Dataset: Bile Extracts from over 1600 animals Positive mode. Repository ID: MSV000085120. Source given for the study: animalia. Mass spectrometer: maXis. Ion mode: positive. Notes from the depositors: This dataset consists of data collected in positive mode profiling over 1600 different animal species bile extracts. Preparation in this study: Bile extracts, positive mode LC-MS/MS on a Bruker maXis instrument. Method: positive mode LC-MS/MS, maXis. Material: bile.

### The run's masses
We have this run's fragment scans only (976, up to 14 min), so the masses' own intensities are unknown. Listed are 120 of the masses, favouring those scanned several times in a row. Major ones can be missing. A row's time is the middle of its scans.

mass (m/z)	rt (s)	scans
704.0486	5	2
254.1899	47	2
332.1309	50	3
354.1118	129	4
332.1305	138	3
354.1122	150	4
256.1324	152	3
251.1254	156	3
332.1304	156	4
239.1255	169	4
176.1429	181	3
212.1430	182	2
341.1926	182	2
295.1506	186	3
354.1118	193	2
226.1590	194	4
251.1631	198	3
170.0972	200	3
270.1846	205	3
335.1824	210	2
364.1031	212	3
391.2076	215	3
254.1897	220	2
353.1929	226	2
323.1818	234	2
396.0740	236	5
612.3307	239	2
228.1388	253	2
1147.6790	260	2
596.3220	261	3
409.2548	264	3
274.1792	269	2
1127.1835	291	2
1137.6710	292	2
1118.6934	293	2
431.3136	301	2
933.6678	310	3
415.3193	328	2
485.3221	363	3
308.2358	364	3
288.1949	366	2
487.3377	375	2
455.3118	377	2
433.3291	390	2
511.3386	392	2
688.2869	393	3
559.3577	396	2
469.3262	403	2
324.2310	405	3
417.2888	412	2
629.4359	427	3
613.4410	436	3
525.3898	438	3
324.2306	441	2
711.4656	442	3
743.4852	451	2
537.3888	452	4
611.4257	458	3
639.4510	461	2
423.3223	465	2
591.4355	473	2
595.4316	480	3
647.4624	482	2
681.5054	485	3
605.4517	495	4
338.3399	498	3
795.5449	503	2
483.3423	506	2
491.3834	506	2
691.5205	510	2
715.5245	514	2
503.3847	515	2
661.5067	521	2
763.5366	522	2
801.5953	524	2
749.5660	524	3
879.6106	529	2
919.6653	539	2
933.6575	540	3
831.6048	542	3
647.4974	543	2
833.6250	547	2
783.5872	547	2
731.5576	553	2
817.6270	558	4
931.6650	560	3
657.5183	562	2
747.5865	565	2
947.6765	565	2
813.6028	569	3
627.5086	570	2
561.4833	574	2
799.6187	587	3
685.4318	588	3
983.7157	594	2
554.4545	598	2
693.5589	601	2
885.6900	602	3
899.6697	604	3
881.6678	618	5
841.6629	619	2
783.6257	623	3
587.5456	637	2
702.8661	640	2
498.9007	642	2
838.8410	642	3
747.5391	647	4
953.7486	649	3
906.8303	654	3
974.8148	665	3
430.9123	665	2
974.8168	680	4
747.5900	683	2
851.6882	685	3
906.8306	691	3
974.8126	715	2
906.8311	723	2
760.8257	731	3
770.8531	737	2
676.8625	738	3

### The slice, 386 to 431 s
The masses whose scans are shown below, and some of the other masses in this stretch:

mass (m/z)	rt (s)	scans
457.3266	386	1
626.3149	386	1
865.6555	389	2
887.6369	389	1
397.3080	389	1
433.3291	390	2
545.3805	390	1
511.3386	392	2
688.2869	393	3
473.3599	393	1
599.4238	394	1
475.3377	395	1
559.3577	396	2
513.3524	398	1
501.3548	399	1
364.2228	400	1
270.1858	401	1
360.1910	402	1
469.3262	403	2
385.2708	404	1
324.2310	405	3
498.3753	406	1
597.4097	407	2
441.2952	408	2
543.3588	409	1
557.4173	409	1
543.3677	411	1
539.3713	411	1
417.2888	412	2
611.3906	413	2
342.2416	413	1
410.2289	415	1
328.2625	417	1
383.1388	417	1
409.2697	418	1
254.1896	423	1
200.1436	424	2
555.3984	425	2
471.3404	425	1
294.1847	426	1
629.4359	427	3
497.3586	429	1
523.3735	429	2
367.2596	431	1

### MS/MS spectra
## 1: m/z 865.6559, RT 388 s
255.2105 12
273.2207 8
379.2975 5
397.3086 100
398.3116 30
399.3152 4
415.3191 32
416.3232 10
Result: Assigned ions: 415.3191 C27H43O3+, 397.3086 C27H41O2+, 255.2105 C19H27+. Best ion formula, uncertain: C54H89O8+. (p = 0.76) Likely class: Steroids and steroid derivatives.

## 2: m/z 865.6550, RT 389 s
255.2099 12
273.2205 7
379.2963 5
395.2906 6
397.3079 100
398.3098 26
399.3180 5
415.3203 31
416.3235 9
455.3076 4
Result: Best ion formula, uncertain: C54H89O8+. (p = 0.76) Likely class: Steroids and steroid derivatives.

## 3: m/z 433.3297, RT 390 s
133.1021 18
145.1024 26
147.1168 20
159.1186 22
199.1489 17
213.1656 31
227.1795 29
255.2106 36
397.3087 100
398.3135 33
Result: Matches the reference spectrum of trihydroxycholestanoic acid. Formula C27H46O5, ion [M+H-H2O]+, structure CC(CCCC(C)C1CCC2C3C(O)CC4CC(O)CCC4(C)C3CC(O)C12C)C(=O)O. Isomers are not excluded. Compound class: Lipids and lipid-like molecules > Steroids and steroid derivatives.

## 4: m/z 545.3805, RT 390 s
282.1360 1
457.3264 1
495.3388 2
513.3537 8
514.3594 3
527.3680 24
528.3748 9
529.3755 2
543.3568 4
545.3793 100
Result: Assigned product ions: 527.3680 C31H52NaO5+, 513.3537 C30H50NaO5+. Best ion formula, uncertain: C31H54NaO6+. (p = 0.71)

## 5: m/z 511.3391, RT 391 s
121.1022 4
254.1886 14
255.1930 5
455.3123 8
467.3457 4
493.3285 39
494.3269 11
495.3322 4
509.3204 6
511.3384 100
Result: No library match. Formula candidates: C27H47N2O7+, score 0.22; C30H48NaO5+, score 0.15. Precursor loses H2O to 493.3285. By mass alone: 121.1022 C9H13+.

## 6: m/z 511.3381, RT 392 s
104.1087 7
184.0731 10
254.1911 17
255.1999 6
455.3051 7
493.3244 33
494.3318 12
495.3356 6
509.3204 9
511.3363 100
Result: Best ion formula, uncertain: C30H48NaO5+.

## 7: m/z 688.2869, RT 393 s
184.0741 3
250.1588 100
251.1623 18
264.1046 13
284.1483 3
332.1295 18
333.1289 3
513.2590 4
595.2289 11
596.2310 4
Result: Best ion formula, uncertain: C40H43NNaO8+. Another ion of the same compound would help confirm this. (p = 0.60)

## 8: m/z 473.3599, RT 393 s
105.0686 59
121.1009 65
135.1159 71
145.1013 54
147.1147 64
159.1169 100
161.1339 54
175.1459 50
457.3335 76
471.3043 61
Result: Assigned ions: 457.3335 C29H45O4+, 159.1169 C12H15+, 135.1159 C10H15+. Best ion formula, uncertain: C30H49O4+. (p = 0.68)

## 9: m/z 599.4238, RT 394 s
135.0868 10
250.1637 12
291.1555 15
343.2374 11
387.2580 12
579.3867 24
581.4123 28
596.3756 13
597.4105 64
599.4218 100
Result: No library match. No formula scored well. Precursor loses H2O to 581.4123.

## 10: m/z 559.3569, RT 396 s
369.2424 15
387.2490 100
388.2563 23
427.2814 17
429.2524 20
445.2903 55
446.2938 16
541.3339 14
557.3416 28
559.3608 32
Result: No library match. Formula candidates: C28H51N2O9+, score 0.09.

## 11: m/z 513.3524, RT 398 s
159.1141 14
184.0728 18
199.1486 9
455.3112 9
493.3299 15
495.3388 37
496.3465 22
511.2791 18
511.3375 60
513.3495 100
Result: Best ion formula, uncertain: C30H50NaO5+.

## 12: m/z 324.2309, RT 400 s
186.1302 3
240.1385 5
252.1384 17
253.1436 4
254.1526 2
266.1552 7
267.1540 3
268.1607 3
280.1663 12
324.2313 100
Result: Best ion formula, uncertain: C22H30NO+. A better scan would help confirm this. (p = 0.78)

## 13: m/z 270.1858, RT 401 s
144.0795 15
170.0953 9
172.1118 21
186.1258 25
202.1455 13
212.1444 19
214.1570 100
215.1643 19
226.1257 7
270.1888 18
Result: C18H24NO+; most likely C18H23NO as [M+H]+. No structure assigned. (p = 0.86)

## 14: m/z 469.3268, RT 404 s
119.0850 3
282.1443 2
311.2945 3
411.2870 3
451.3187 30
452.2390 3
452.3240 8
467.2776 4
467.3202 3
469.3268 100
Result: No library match. Formula candidates: C25H45N2O6+, score 0.71. Top candidate: [M+H]+ of C25H44N2O6. Precursor loses H2O to 451.3187.

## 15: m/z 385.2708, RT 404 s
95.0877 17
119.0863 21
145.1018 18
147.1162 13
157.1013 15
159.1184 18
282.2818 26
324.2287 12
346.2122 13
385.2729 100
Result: Best ion formula, uncertain: C18H42O6P+. Possibly formed in the source.

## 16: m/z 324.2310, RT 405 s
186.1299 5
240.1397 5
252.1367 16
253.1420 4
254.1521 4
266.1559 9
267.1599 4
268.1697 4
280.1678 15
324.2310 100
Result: Best ion formula, uncertain: C22H30NO+. A better scan would help confirm this. (p = 0.79)

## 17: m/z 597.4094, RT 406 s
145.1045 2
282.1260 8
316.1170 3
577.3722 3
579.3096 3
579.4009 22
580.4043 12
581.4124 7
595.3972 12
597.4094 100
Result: Best ion formula, uncertain: C32H60NaO8+. What was isolated is the M+2 isotope of that ion.

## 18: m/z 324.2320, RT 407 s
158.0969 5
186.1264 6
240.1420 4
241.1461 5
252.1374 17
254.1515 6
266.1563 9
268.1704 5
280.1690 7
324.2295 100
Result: Fragment formulas: 280.1690 C19H22NO+, 252.1374 C17H18NO+, 186.1264 C13H16N+. Best ion formula, uncertain: C22H30NO+. (p = 0.80)

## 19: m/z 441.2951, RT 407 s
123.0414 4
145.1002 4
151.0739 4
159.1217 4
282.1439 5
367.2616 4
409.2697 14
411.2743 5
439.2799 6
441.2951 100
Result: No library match. Formula candidates: C23H41N2O6+, score 0.16. Precursor loses CH4O to 409.2697.

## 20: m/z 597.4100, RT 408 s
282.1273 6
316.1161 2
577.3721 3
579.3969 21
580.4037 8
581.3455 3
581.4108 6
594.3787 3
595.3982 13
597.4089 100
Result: Best ion formula, uncertain: C35H58NaO6+. (p = 0.56)

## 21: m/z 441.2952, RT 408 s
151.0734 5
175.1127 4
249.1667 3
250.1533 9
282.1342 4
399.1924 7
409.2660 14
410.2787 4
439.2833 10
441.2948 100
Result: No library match. Formula candidates: C23H41N2O6+, score 0.11.

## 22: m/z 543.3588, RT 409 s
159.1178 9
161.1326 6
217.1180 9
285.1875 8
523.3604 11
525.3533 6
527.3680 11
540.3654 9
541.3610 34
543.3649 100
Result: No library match. No formula scored well. By mass alone: 161.1326 C12H17+.

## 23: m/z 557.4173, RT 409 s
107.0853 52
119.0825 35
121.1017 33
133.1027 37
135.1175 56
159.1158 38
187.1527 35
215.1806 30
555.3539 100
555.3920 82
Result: Best ion formula, uncertain: C35H57O5+. Some main peaks are unassigned, so the spectrum may be mixed.

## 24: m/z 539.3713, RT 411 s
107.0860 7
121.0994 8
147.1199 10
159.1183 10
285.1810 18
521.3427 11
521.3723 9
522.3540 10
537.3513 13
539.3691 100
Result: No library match. No formula scored well. By mass alone: 107.0860 C8H11+.

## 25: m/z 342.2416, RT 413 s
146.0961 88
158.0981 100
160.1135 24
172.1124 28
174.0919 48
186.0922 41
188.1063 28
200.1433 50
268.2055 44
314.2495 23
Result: Best ion formula, uncertain: C22H32NO2+. (p = 0.55)

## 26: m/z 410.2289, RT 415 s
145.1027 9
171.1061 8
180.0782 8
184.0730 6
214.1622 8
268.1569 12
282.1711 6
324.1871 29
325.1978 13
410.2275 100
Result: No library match. No formula scored well.

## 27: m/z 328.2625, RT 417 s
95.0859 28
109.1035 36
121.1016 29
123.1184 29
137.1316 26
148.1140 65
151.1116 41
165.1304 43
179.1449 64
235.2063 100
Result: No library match. No formula scored well. By mass alone: 121.1016 C9H13+, 95.0859 C7H11+.

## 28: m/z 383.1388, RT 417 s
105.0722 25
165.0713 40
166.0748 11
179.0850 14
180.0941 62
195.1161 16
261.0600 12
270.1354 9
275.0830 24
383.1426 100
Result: Fragment formulas: 195.1161 C15H15+, 179.0850 C14H11+. C22H24O4P+; most likely C22H23O4P as [M+H]+. No structure assigned. (p = 0.95). Likely class: Organic phosphoric acids and derivatives.
Structure candidates for C22H23O4P [M+H]+, most likely first:
- (2,6-dimethylphenyl) bis(2-methylphenyl) phosphate, Cc1ccccc1OP(=O)(Oc1ccccc1C)Oc1c(C)cccc1C, p=9%
- Cc1ccccc1OP(=O)(Oc1ccccc1C)Oc1cccc(C)c1C (in silico), p=3%
- none of these, p=88%

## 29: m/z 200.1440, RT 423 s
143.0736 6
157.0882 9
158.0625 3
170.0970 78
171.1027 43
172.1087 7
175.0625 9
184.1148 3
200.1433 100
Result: C14H18N+; most likely C14H17N as [M+H]+. No structure assigned. (p = 0.98) Likely class: Quinolines and derivatives.

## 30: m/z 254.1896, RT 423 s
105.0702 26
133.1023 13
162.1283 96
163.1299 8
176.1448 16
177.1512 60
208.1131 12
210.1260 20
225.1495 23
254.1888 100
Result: Composition C18H24N+; not identified further. (p = 0.98) Likely class: Benzene and substituted derivatives.

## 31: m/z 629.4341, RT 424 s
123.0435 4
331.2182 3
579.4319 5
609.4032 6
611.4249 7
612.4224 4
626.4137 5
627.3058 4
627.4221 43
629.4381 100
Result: Best ion formula, uncertain: C40H60NaO4+. What was isolated is the M+2 isotope of that ion.

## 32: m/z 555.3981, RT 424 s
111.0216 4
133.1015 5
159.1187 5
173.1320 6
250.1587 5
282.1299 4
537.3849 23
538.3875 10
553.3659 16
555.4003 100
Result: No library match. No formula scored well. Precursor loses H2O to 537.3849. By mass alone: 133.1015 C10H13+.

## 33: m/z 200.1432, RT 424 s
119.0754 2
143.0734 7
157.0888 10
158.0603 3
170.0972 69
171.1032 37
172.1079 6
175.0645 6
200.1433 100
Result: C14H18N+; most likely C14H17N as [M+H]+. No structure assigned. (p = 0.98) Likely class: Quinolines and derivatives.

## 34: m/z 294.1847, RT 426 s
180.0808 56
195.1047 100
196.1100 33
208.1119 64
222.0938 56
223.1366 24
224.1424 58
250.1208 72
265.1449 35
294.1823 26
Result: Peaks explained: 250.1208 C17H16NO+, 224.1424 C16H18N+, 208.1119 C15H14N+, 180.0808 C13H10N+. Best ion formula, uncertain: C20H24NO+. (p = 0.63).
Structure candidates, most likely first:
- 9-ethyl-9-[2-methyl-2-(oxiran-2-yl)propyl]carbazol-9-ium, CC[N+]1(CC(C)(C)C2CO2)c2ccccc2-c2ccccc21 as [M]+, p=19%
- 1-heptyl-2-methylcarbazol-3-one, CCCCCCCC1=C(C)C(=O)C=C2C1=Nc1ccccc12 as [M+H]+, p=8%
- 6-(4-butan-2-ylphenyl)-1-methyl-3,4-dihydroquinolin-2-one, CCC(C)c1ccc(-c2ccc3c(c2)CCC(=O)N3C)cc1 as [M+H]+, p=7%
- 3-butyl-1-(4-methylphenyl)-3,4-dihydroquinolin-2-one, CCCCC1Cc2ccccc2N(c2ccc(C)cc2)C1=O as [M+H]+, p=3%
- none of these, p=63%

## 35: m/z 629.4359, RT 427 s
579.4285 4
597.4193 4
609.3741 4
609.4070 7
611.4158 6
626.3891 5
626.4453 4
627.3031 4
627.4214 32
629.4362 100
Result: Best ion formula, uncertain: C40H60NaO4+. What was isolated is the M+2 isotope of that ion.

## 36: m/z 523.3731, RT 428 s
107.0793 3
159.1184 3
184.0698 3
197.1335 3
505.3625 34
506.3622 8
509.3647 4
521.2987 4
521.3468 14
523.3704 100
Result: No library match. No formula scored well. Precursor loses H2O to 505.3625.

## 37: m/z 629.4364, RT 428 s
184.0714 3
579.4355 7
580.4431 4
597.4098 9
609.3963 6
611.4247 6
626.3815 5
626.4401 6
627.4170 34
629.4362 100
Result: Best ion formula, uncertain: C40H60NaO4+. What was isolated is the M+2 isotope of that ion.

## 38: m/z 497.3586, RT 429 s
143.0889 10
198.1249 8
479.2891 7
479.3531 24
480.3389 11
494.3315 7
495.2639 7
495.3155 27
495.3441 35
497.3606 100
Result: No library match. No formula scored well.

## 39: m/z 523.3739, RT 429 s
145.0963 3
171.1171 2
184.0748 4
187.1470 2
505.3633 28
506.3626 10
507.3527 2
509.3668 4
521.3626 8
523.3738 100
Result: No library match. No formula scored well. Precursor loses H2O to 505.3633. By mass alone: 171.1171 C13H15+.

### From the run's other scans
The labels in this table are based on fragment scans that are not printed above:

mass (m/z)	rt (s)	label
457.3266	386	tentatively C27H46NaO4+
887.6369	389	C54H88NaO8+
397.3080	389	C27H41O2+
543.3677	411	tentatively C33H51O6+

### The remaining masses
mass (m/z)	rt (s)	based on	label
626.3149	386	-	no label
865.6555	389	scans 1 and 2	tentatively C54H89O8+
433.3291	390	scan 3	putatively trihydroxycholestanoic acid, C27H46O5 [M+H-H2O]+
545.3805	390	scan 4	tentatively C31H54NaO6+
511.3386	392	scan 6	tentatively C30H48NaO5+
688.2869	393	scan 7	tentatively C40H43NNaO8+
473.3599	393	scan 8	tentatively C30H49O4+
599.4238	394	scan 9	no label
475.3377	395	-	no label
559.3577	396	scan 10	no label
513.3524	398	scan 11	tentatively C30H50NaO5+
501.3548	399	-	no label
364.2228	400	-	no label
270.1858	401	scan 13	probably C18H23NO [M+H]+
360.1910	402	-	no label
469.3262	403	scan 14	no label
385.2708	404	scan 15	tentatively C18H42O6P+
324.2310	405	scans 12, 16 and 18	tentatively C22H30NO+
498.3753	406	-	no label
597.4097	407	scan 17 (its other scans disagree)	perhaps an isotope peak of C32H60NaO8+
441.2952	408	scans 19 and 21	no label
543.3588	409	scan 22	no label
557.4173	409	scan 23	tentatively C35H57O5+ (the spectrum may be mixed)
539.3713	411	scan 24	no label
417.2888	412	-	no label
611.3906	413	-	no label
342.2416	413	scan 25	tentatively C22H32NO2+
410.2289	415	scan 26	no label
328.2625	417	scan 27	no label
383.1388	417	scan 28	probably C22H23O4P [M+H]+
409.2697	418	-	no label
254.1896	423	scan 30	C18H24N+
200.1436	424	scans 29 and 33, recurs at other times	probably C14H17N [M+H]+ (perhaps background, or a peak's tail)
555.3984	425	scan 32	no label
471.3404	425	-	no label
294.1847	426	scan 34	tentatively C20H24NO+
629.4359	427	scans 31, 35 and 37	perhaps an isotope peak of C40H60NaO4+
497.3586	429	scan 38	no label
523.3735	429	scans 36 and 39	no label
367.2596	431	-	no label